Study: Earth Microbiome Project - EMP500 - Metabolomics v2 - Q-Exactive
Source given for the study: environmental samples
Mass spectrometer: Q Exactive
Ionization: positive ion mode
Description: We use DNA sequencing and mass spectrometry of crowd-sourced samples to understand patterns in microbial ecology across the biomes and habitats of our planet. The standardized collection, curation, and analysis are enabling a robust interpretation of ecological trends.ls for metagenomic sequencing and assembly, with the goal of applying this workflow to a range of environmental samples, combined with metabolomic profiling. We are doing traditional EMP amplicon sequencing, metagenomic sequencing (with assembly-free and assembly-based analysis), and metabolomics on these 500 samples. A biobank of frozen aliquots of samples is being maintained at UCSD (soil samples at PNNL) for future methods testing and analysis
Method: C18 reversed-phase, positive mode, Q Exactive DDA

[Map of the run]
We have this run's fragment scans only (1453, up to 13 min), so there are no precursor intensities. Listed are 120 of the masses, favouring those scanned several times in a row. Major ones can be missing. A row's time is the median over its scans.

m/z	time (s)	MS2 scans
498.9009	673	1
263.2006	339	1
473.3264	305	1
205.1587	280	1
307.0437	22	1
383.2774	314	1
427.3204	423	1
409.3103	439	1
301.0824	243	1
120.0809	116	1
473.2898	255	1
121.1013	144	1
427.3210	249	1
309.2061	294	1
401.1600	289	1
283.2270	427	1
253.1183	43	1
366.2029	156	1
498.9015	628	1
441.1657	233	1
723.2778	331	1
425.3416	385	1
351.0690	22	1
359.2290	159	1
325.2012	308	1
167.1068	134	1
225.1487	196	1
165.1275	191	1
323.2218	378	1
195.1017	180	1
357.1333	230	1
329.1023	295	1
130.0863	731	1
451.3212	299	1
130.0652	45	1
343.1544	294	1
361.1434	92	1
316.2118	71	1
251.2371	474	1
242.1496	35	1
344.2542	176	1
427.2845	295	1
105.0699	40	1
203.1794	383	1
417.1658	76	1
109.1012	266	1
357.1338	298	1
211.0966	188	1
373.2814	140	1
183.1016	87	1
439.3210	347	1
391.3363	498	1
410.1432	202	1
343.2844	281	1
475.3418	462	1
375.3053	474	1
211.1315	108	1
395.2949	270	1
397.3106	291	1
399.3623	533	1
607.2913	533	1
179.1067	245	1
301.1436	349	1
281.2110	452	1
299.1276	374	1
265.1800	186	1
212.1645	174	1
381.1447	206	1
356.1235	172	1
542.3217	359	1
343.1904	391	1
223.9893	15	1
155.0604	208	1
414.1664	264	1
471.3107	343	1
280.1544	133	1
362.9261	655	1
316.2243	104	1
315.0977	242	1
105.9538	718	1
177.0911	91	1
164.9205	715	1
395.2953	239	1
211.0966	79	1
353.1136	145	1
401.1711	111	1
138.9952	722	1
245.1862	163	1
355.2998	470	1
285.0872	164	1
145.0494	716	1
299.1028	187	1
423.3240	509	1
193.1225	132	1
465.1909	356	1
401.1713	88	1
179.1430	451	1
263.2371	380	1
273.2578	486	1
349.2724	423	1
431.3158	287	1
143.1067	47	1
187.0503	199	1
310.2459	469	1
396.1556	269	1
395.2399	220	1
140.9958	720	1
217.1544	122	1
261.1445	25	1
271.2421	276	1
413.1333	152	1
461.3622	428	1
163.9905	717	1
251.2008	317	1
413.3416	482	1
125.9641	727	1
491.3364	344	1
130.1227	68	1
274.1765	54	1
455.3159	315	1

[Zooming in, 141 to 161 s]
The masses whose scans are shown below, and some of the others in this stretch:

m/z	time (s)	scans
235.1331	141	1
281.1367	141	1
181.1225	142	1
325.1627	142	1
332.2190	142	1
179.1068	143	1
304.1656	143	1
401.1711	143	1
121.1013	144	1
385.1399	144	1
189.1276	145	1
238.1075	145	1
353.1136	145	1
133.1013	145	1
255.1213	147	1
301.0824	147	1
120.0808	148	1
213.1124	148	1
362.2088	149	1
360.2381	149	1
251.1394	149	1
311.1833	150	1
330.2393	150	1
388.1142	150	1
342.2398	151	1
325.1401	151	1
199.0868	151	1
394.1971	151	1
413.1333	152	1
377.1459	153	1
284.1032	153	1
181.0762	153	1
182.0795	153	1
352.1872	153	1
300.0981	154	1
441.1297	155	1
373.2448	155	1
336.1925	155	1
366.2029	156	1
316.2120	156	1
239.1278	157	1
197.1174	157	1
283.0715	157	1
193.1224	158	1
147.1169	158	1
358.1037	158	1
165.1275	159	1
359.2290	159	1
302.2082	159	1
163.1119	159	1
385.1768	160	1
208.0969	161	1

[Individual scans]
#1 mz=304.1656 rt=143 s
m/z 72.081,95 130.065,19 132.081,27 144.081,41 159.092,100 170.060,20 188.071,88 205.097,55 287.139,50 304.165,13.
Tentative: Val-trp (C16H21N3O3, [M+H]+), CC(C)C(N)C(=O)NC(Cc1c[nH]c2ccccc12)C(=O)O, or a close isomer.
Assigned peaks: 304.165: C16H22N3O3+ (precursor); 287.139: C16H19N2O3+ (NH3 lost); 205.097: C11H13N2O2+ (C5H9NO lost); 188.071: C11H10NO2+; 170.060: C11H8NO+; 159.092: C10H11N2+; 144.081: C10H10N+; 132.081: C9H10N+; 130.065: C9H8N+; 72.081: C4H10N+

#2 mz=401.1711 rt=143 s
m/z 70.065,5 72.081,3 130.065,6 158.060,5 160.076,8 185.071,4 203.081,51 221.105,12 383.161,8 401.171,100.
Ion C21H25N2O6+, likely [M+H]+ of C21H24N2O6; structure open.
Assigned peaks: 401.171: C21H25N2O6+ (precursor); 383.161: C21H23N2O5+ (H2O lost); 221.105: C12H15NO3+•; 203.081: C11H11N2O2+; 185.071: C11H9N2O+; 160.076: C10H10NO+; 158.060: C10H8NO+; 130.065: C9H8N+; 72.081: C4H10N+; 70.065: C4H8N+

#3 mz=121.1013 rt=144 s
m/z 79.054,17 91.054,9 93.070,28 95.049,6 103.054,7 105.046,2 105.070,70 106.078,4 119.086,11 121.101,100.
Composition C9H13+; not identified further.
Assigned peaks: 105.070: C8H9+ (CH4 lost); 93.070: C7H9+ (C2H4 lost); 91.054: C7H7+ (C2H6 lost); 79.054: C6H7+ (C3H6 lost)

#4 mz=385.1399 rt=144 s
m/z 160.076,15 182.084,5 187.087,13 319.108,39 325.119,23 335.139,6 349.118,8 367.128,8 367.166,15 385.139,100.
Ion C20H21N2O6+, likely [M+H]+ of C20H20N2O6; structure open.
Assigned peaks: 385.139: C20H21N2O6+ (precursor); 367.128: C20H19N2O5+ (H2O lost); 349.118: C20H17N2O4+ (2 H2O lost); 325.119: C18H17N2O4+ (C2H4O2 lost); 319.108: C19H15N2O3+; 187.087: C11H11N2O+; 182.084: C12H10N2+•; 160.076: C10H10NO+

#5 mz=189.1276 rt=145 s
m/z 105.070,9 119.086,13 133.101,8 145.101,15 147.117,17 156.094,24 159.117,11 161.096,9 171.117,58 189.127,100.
Composition C13H17O+; not identified further.
Assigned peaks: 189.127: C13H17O+ (precursor); 171.117: C13H15+ (H2O lost); 161.096: C11H13O+ (C2H4 lost); 159.117: C12H15+ (CH2O lost); 156.094: C12H12+•; 119.086: C9H11+ (C4H6O lost); 105.070: C8H9+ (C5H8O lost)

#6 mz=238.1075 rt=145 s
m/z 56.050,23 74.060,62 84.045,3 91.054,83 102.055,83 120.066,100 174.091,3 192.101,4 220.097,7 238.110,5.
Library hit: CC(O)C(NC(=O)Cc1ccccc1)C(=O)O; C12H15NO4; [M+H]+. No standard was run, so an isomer is possible.
Assigned peaks: 238.110: C12H16NO4+ (precursor); 220.097: C12H14NO3+ (H2O lost); 192.101: C11H14NO2+ (CH2O2 lost); 174.091: C11H12NO+ (CH2O2 + H2O lost); 120.066: C4H10NO3+ (*NC(C(=O)O)C(C)O); 102.055: C4H8NO2+; 91.054: C7H7+ benzyl/tropylium; 84.045: C4H6NO+; 74.060: C3H8NO+; 56.050: C3H6N+

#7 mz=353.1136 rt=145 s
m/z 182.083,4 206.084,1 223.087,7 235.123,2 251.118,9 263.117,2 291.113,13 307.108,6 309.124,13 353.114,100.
Ion C19H17N2O5+, likely [M+H]+ of C19H16N2O5; structure open.
Assigned peaks: 353.114: C19H17N2O5+ (precursor); 309.124: C18H17N2O3+ (CO2 lost); 307.108: C18H15N2O3+ (CH2O2 lost); 291.113: C18H15N2O2+ (CH2O3 lost); 263.117: C17H15N2O+ (C2H2O4 lost); 251.118: C16H15N2O+; 235.123: C16H15N2+; 223.087: C14H11N2O+; 206.084: C14H10N2+•; 182.083: C12H10N2+•

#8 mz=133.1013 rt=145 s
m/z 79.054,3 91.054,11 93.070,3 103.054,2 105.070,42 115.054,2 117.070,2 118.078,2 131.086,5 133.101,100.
Composition C10H13+; not identified further.
Assigned peaks: 105.070: C8H9+ (C2H4 lost); 93.070: C7H9+ (C3H4 lost); 91.054: C7H7+ (C3H6 lost); 79.054: C6H7+ (C4H6 lost)

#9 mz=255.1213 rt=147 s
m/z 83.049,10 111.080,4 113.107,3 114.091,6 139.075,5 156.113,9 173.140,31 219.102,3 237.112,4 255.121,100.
Losses from the precursor: H2O to 237.112. Fragments with one fitting formula: 173.140 C7H17N4O+, 156.113 C7H14N3O+, 139.075 C8H11O2+, 114.091 C6H12NO+, 113.107 C6H13N2+, 111.080 C7H11O+, 83.049 C5H7O+.

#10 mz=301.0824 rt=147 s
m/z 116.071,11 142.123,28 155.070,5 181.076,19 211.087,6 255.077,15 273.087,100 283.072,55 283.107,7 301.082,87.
Ion C15H13N2O5+, likely [M+H]+ of C15H12N2O5; structure open.
Assigned peaks: 301.082: C15H13N2O5+ (precursor); 283.072: C15H11N2O4+ (H2O lost); 273.087: C14H13N2O4+ (CO lost); 255.077: C14H11N2O3+ (CH2O2 lost); 211.087: C13H11N2O+ (C2H2O4 lost); 181.076: C12H9N2+
Candidates for C15H12N2O5 [M+H]+, with the chance of each: O=C(O)CCc1nc(C(=O)O)cc2c1[nH]c1ccc(O)cc12 (in silico), p=8%; O=C(O)c1cc2c([nH]c3ccccc32)c(CC(O)C(=O)O)n1 (in silico), p=8%; other, p=84%

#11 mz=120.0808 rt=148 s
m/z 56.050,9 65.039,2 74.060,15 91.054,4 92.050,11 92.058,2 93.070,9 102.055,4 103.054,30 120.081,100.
Composition C8H10N+; not identified further. Possibly formed in the source.
Assigned peaks: 103.054: C8H7+ (NH3 lost); 93.070: C7H9+ (HCN lost); 92.050: C6H6N+ (C2H4 lost); 91.054: C7H7+ (CH3N lost); 65.039: C5H5+ (C3H5N lost); 56.050: C3H6N+ (C5H4 lost)

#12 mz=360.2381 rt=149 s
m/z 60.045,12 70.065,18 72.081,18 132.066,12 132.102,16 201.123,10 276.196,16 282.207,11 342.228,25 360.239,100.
Ion formula probably C18H34NO6+.
Assigned peaks: 360.239: C18H34NO6+ (precursor); 342.228: C18H32NO5+ (H2O lost); 282.207: C16H28NO3+ (C2H6O3 lost); 276.196: C17H26NO2+; 132.102: C6H14NO2+; 132.066: C5H10NO3+; 72.081: C4H10N+; 70.065: C4H8N+; 60.045: C2H6NO+
Candidates for C18H33NO6 [M+H]+, with the chance of each: OCC1NC(C(O)CCCCC2CCCC3(CCCO3)O2)C(O)C1O, p=14%; other, p=86%

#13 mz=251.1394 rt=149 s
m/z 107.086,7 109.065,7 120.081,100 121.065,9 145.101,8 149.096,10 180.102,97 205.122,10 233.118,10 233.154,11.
Tentatively COC(=O)C(Cc1ccccc1)NC(=O)C(C)N or a related isomer (C13H18N2O3, [M+H]+). Class: Carboxylic acids and derivatives.
Assigned peaks: 180.102: C10H14NO2+ (C3H5NO lost); 149.096: C10H13O+; 121.065: C8H9O+; 120.081: C8H10N+; 109.065: C7H9O+; 107.086: C8H11+

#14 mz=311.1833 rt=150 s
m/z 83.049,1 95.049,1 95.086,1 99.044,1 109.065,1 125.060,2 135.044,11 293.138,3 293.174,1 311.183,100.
Composition C15H28NaO5+; not identified further. A better scan would help confirm this.
Assigned peaks: 311.183: C15H28NaO5+ (precursor); 135.044: C8H7O2+; 125.060: C7H9O2+; 109.065: C7H9O+; 99.044: C5H7O2+; 95.086: C7H11+; 95.049: C6H7O+; 83.049: C5H7O+

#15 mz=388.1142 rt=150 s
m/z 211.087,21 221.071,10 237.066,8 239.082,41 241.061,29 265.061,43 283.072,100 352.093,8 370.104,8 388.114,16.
Ion C18H18N3O7+, likely [M+H]+ of C18H17N3O7; structure open.
Assigned peaks: 388.114: C18H18N3O7+ (precursor); 370.104: C18H16N3O6+ (H2O lost); 352.093: C18H14N3O5+ (2 H2O lost); 283.072: C15H11N2O4+; 265.061: C15H9N2O3+; 241.061: C13H9N2O3+; 239.082: C14H11N2O2+; 237.066: C14H9N2O2+; 221.071: C14H9N2O+; 211.087: C13H11N2O+
Candidates for C18H17N3O7 [M+H]+, with the chance of each: O=C(CC(O)c1nc(C(=O)O)cc2c1[nH]c1ccccc12)NC(CO)C(=O)O (in silico), p=14%; other, p=86%

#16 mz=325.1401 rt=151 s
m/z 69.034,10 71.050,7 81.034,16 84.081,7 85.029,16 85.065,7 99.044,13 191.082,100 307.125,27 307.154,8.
[M+H]+ of C15H20N2O6, probably Quinoxalinedione + 2Methyl +, Cc1cc2[nH]c(=O)c(=O)n(CC(O)C(O)C(O)CO)c2cc1C. Class: Diazanaphthalenes.
Assigned peaks: 191.082: C10H11N2O2+ (*n1c(=O)c(=O)[nH]c2cc(C)c(C)cc21); 99.044: C5H7O2+; 85.065: C5H9O+; 85.029: C4H5O2+; 84.081: C5H10N+; 81.034: C5H5O+; 71.050: C4H7O+; 69.034: C4H5O+
Candidates for C15H20N2O6 [M+H]+, with the chance of each: Quinoxalinedione + 2Methyl +, Cc1cc2[nH]c(=O)c(=O)n(CC(O)C(O)C(O)CO)c2cc1C, p=79%; other, p=21%

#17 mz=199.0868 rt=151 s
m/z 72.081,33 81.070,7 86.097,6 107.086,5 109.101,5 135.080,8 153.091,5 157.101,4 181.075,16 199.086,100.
Ion C12H11N2O+, likely [M+H]+ of C12H10N2O; structure open.

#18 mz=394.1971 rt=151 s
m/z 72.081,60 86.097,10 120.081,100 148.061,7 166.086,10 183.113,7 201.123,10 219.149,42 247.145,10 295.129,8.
Ion C19H28N3O6+, likely [M+H]+ of C19H27N3O6; structure open.
Assigned peaks: 295.129: C14H19N2O5+ (C5H9NO lost); 247.145: C14H19N2O2+; 219.149: C13H19N2O+; 201.123: C9H17N2O3+; 183.113: C9H15N2O2+; 166.086: C9H12NO2+; 148.061: C5H10NO4+; 120.081: C8H10N+; 86.097: C5H12N+; 72.081: C4H10N+
Candidates for C19H27N3O6 [M+H]+, with the chance of each: Phe-Val-Glu, CC(C)C(NC(=O)C(N)Cc1ccccc1)C(=O)NC(CCC(=O)O)C(=O)O, p=23%; Val-Phe-Glu, CC(C)C(N)C(=O)NC(Cc1ccccc1)C(=O)NC(CCC(=O)O)C(=O)O, p=5%; other, p=72%

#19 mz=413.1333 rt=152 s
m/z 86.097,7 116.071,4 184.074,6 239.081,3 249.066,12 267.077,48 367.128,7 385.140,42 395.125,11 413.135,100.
Losses from the precursor: CH2O2 to 367.128. Candidate ion formulas, none certain: C21H21N2O7+, score 0.51. If right, neutral C21H20N2O7, [M+H]+. Under C21H21N2O7+: assigned ions: 385.140 C20H21N2O6+, 367.128 C20H19N2O5+, 267.077 C15H11N2O3+, 249.066 C15H9N2O2+, 239.081 C14H11N2O2+, 116.071 C5H10NO2+, 86.097 C5H12N+.

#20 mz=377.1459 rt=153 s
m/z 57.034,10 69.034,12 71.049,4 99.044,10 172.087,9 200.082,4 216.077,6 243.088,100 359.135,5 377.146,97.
Riboflavin, C17H20N4O6, [M+H]+, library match (level 2). SMILES Cc1cc2nc3c(=O)[nH]c(=O)nc-3n(CC(O)C(O)C(O)CO)c2cc1C.
Assigned peaks: 377.146: C17H21N4O6+ (precursor); 359.135: C17H19N4O5+ (H2O lost); 243.088: C12H11N4O2+ (*n1c2nc(=O)[nH]c(=O)c-2nc2cc(C)c(C)cc21); 216.077: C11H10N3O2+; 200.082: C11H10N3O+; 172.087: C10H10N3+; 99.044: C5H7O2+; 71.049: C4H7O+; 69.034: C4H5O+; 57.034: C3H5O+

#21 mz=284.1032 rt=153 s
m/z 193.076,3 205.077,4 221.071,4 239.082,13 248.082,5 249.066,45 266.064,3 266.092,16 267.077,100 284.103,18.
Ion C15H14N3O3+, likely [M+H]+ of C15H13N3O3; structure open.
Assigned peaks: 284.103: C15H14N3O3+ (precursor); 267.077: C15H11N2O3+ (NH3 lost); 266.092: C15H12N3O2+ (H2O lost); 249.066: C15H9N2O2+ (H2O + NH3 lost); 248.082: C15H10N3O+ (2 H2O lost); 239.082: C14H11N2O2+ (CH3NO lost)

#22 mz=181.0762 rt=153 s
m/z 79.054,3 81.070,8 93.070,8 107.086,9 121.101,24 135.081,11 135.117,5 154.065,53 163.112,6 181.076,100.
Comes out with scan 17, and the two masses fit one molecule, C12H10N2O, as [M+H]+ there and [M+H-H2O]+ here. The ion is then C12H9N2+.

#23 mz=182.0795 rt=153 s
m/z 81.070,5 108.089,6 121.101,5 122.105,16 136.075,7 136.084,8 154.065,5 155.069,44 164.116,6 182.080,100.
Ion formula probably C12H9N2+. What was isolated is the M+1 isotope of that ion.

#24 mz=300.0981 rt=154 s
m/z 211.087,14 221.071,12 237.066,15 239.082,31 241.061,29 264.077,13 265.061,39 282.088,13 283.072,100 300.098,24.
Ion C15H14N3O4+, likely [M+H]+ of C15H13N3O4; structure open.
Assigned peaks: 300.098: C15H14N3O4+ (precursor); 283.072: C15H11N2O4+ (NH3 lost); 282.088: C15H12N3O3+ (H2O lost); 265.061: C15H9N2O3+ (H2O + NH3 lost); 264.077: C15H10N3O2+ (2 H2O lost); 241.061: C13H9N2O3+ (C2H5NO lost); 239.082: C14H11N2O2+ (CH3NO2 lost); 237.066: C14H9N2O2+ (CH5NO2 lost); 221.071: C14H9N2O+ (CH5NO3 lost); 211.087: C13H11N2O+ (C2H3NO3 lost)
Candidates for C15H13N3O4 [M+H]+, with the chance of each: NC(=O)CC(O)c1nc(C(=O)O)cc2c1[nH]c1ccccc12 (in silico), p=21%; other, p=79%

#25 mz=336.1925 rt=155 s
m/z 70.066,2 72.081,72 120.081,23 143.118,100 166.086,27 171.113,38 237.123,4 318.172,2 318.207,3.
Tentatively Ala-Val-Phe, CC(N)C(=O)NC(C(=O)NC(Cc1ccccc1)C(=O)O)C(C)C or a related isomer (C17H25N3O4, [M+H]+). Class: Polypeptides.
Assigned peaks: 237.123: C12H17N2O3+ (C5H9NO lost); 171.113: C8H15N2O2+; 166.086: C9H12NO2+; 143.118: C7H15N2O+; 120.081: C8H10N+; 72.081: C4H10N+
Candidates for C17H25N3O4 [M+H]+, with the chance of each: Ala-Val-Phe, CC(N)C(=O)NC(C(=O)NC(Cc1ccccc1)C(=O)O)C(C)C, p=25%; Val-Ala-Phe, CC(NC(=O)C(N)C(C)C)C(=O)NC(Cc1ccccc1)C(=O)O, p=7%; other, p=68%

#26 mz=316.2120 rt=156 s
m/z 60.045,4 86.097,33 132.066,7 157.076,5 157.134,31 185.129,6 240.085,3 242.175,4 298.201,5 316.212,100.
Ion C16H30NO5+, likely [M+H]+ of C16H29NO5; structure open.
Assigned peaks: 316.212: C16H30NO5+ (precursor); 298.201: C16H28NO4+ (H2O lost); 242.175: C13H24NO3+ (C3H6O2 lost); 132.066: C5H10NO3+; 86.097: C5H12N+; 60.045: C2H6NO+

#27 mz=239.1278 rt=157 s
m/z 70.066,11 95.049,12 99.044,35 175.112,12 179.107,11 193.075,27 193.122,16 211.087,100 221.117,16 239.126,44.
Losses from the precursor: H2O to 221.117, CH2O2 to 193.122, C2H4O2 to 179.107, CH2O2 + H2O to 175.112. Fragments with one fitting formula: 99.044 C5H7O2+, 95.049 C6H7O+, 70.066 C4H8N+.

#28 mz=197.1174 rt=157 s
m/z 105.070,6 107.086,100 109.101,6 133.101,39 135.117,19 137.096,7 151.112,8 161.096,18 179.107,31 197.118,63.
[M+H]+, C11H16O3, CC1(C)CC(O)CC2(C)OC(=O)C=C12, Loliolide [level 2].
Assigned peaks: 197.118: C11H17O3+ (precursor); 179.107: C11H15O2+ (H2O lost); 161.096: C11H13O+ (2 H2O lost); 151.112: C10H15O+ (CH2O2 lost); 137.096: C9H13O+ (C2H4O2 lost); 109.101: C8H13+ (C3H4O3 lost); 107.086: C8H11+ (C3H6O3 lost); 105.070: C8H9+ (C3H8O3 lost)

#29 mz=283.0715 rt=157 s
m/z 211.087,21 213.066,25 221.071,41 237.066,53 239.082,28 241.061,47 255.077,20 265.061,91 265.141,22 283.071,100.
Elutes with scan 24, and the two masses fit one molecule, C15H13N3O4, as [M+H]+ there and [M+H-NH3]+ here. The ion is then C15H11N2O4+.
Assigned peaks: 283.071: C15H11N2O4+ (precursor); 265.061: C15H9N2O3+ (H2O lost); 255.077: C14H11N2O3+ (CO lost); 241.061: C13H9N2O3+ (C2H2O lost); 239.082: C14H11N2O2+ (CO2 lost); 237.066: C14H9N2O2+ (CH2O2 lost); 221.071: C14H9N2O+ (CH2O3 lost); 213.066: C12H9N2O2+ (C3H2O2 lost); 211.087: C13H11N2O+ (C2O3 lost)

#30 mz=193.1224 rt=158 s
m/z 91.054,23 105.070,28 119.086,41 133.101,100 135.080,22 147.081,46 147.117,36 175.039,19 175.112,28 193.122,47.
Composition C12H17O2+; not identified further.
Assigned peaks: 193.122: C12H17O2+ (precursor); 175.112: C12H15O+ (H2O lost); 147.081: C10H11O+ (C2H6O lost); 135.080: C9H11O+ (C3H6O lost); 119.086: C9H11+ (C3H6O2 lost); 105.070: C8H9+ (C4H8O2 lost); 91.054: C7H7+

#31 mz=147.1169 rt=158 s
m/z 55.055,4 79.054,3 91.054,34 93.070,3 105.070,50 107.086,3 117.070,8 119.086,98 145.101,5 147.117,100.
Composition C11H15+; not identified further.
Assigned peaks: 119.086: C9H11+ (C2H4 lost); 117.070: C9H9+ (C2H6 lost); 105.070: C8H9+ (C3H6 lost); 91.054: C7H7+ (C4H8 lost); 55.055: C4H7+ (C7H8 lost)

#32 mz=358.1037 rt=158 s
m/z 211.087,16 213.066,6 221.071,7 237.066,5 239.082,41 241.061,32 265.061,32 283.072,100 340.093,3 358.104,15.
Ion C17H16N3O6+, likely [M+H]+ of C17H15N3O6; structure open.
Assigned peaks: 358.104: C17H16N3O6+ (precursor); 283.072: C15H11N2O4+ (C2H5NO2 lost); 265.061: C15H9N2O3+ (C2H7NO3 lost); 241.061: C13H9N2O3+; 239.082: C14H11N2O2+; 237.066: C14H9N2O2+; 221.071: C14H9N2O+; 213.066: C12H9N2O2+; 211.087: C13H11N2O+
Candidates for C17H15N3O6 [M+H]+, with the chance of each: O=C(O)CNC(=O)CC(O)c1nc(C(=O)O)cc2c1[nH]c1ccccc12 (in silico), p=17%; other, p=83%

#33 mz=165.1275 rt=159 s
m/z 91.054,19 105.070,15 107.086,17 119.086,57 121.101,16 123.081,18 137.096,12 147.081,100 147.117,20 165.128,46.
Composition C11H17O+; not identified further.
Assigned peaks: 165.128: C11H17O+ (precursor); 137.096: C9H13O+ (C2H4 lost); 123.081: C8H11O+ (C3H6 lost); 119.086: C9H11+ (C2H6O lost); 107.086: C8H11+ (C3H6O lost); 105.070: C8H9+ (C3H8O lost); 91.054: C7H7+ (C4H10O lost)

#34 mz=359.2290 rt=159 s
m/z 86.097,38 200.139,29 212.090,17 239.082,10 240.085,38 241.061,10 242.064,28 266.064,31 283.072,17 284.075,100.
Composition C16H31N4O5+; not identified further. A better scan would help confirm this. Some main peaks are unassigned, so the spectrum may be mixed.

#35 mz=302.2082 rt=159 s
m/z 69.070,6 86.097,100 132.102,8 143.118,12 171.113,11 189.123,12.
Ion C14H28N3O4+, likely [M+H]+ of C14H27N3O4; structure open.
Assigned peaks: 189.123: C8H17N2O3+; 171.113: C8H15N2O2+; 143.118: C7H15N2O+; 132.102: C6H14NO2+; 86.097: C5H12N+; 69.070: C5H9+
Candidates for C14H27N3O4 [M+H]+, with the chance of each: CC(C)CC(N)C(=O)NCC(=O)NC(CC(C)C)C(=O)O, p=13%; Leu-Gly-Ile, CCC(C)C(NC(=O)CNC(=O)C(N)CC(C)C)C(=O)O, p=8%; Ile-Gly-Leu, CCC(C)C(N)C(=O)NCC(=O)NC(CC(C)C)C(=O)O, p=7%; Ile-Gly-Ile, CCC(C)C(N)C(=O)NCC(=O)NC(C(=O)O)C(C)CC, p=5%; other, p=67%

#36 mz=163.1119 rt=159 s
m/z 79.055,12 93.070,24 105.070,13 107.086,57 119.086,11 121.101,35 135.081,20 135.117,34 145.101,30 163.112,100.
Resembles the [M+H-H2O]+ spectrum of 3-(2-methylpropyl)-3a,4,5,6-tetrahydro-2-benzofuran-1(3h)-one (CC(C)CC1OC(=O)C2=CCCCC21, m/z 177.1274); the precursor differs by -CH2. Ion formula C11H15O+. The link is tentative.
Assigned peaks: 163.112: C11H15O+ (precursor); 135.081: C9H11O+ (C2H4 lost); 119.086: C9H11+ (C2H4O lost); 107.086: C8H11+ (C3H4O lost); 105.070: C8H9+ (C3H6O lost); 93.070: C7H9+ (C4H6O lost); 79.055: C6H7+ (C5H8O lost)

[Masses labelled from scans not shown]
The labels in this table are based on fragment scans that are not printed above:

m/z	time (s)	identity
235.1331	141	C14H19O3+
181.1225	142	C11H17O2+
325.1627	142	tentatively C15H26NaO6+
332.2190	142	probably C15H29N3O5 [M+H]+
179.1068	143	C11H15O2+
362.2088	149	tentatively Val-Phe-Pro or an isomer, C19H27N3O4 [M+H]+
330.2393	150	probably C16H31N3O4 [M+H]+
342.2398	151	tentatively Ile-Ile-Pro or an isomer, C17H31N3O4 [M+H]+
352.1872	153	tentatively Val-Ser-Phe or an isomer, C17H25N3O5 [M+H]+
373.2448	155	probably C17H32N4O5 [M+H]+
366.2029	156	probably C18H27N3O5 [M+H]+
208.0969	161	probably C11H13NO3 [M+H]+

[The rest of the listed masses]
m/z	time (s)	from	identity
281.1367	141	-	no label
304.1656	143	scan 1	tentatively Val-trp or an isomer, C16H21N3O3 [M+H]+
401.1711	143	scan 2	probably C21H24N2O6 [M+H]+
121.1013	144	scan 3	C9H13+
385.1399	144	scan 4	probably C20H20N2O6 [M+H]+
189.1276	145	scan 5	C13H17O+
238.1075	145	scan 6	putatively CC(O)C(NC(=O)Cc1ccccc1)C(=O)O, C12H15NO4 [M+H]+
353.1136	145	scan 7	probably C19H16N2O5 [M+H]+
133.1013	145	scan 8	C10H13+
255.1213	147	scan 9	no label
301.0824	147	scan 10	probably C15H12N2O5 [M+H]+
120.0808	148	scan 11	C8H10N+
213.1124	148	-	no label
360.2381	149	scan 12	tentatively C18H34NO6+
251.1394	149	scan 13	tentatively COC(=O)C(Cc1ccccc1)NC(=O)C(C)N or an isomer, C13H18N2O3 [M+H]+
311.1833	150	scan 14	probably C15H28NaO5+
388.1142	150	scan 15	probably C18H17N3O7 [M+H]+
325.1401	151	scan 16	likely Quinoxalinedione + 2Methyl +, C15H20N2O6 [M+H]+
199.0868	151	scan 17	probably C12H10N2O [M+H]+
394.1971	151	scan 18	probably C19H27N3O6 [M+H]+
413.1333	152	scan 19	no label
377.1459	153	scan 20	putatively Riboflavin, C17H20N4O6 [M+H]+
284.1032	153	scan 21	probably C15H13N3O3 [M+H]+
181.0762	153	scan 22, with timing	probably [M+H-H2O]+ of the molecule that gives 199.0868 (C12H10N2O)
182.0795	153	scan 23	perhaps an isotope peak of C12H9N2+
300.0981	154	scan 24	probably C15H13N3O4 [M+H]+
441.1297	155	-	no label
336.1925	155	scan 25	tentatively Ala-Val-Phe or an isomer, C17H25N3O4 [M+H]+
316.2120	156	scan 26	probably C16H29NO5 [M+H]+
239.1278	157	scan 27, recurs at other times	no label (perhaps background, or a peak's tail)
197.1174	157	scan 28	putatively Loliolide, C11H16O3 [M+H]+
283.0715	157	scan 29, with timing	probably [M+H-NH3]+ of the molecule that gives 300.0981 (C15H13N3O4)
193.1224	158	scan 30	C12H17O2+
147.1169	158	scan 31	C11H15+
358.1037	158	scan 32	probably C17H15N3O6 [M+H]+
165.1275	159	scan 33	C11H17O+
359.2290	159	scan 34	probably C16H31N4O5+ (the spectrum may be mixed)
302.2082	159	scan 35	probably C14H27N3O4 [M+H]+
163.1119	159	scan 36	C11H15O+
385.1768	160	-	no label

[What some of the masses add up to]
- At 151 s, 2 masses probably come from one molecule, C12H10N2O: 199.0868 [M+H]+ and 181.0762 [M+H-H2O]+.
- At 154 s, 2 masses probably come from one molecule, C15H13N3O4: 300.0981 [M+H]+ and 283.0715 [M+H-NH3]+.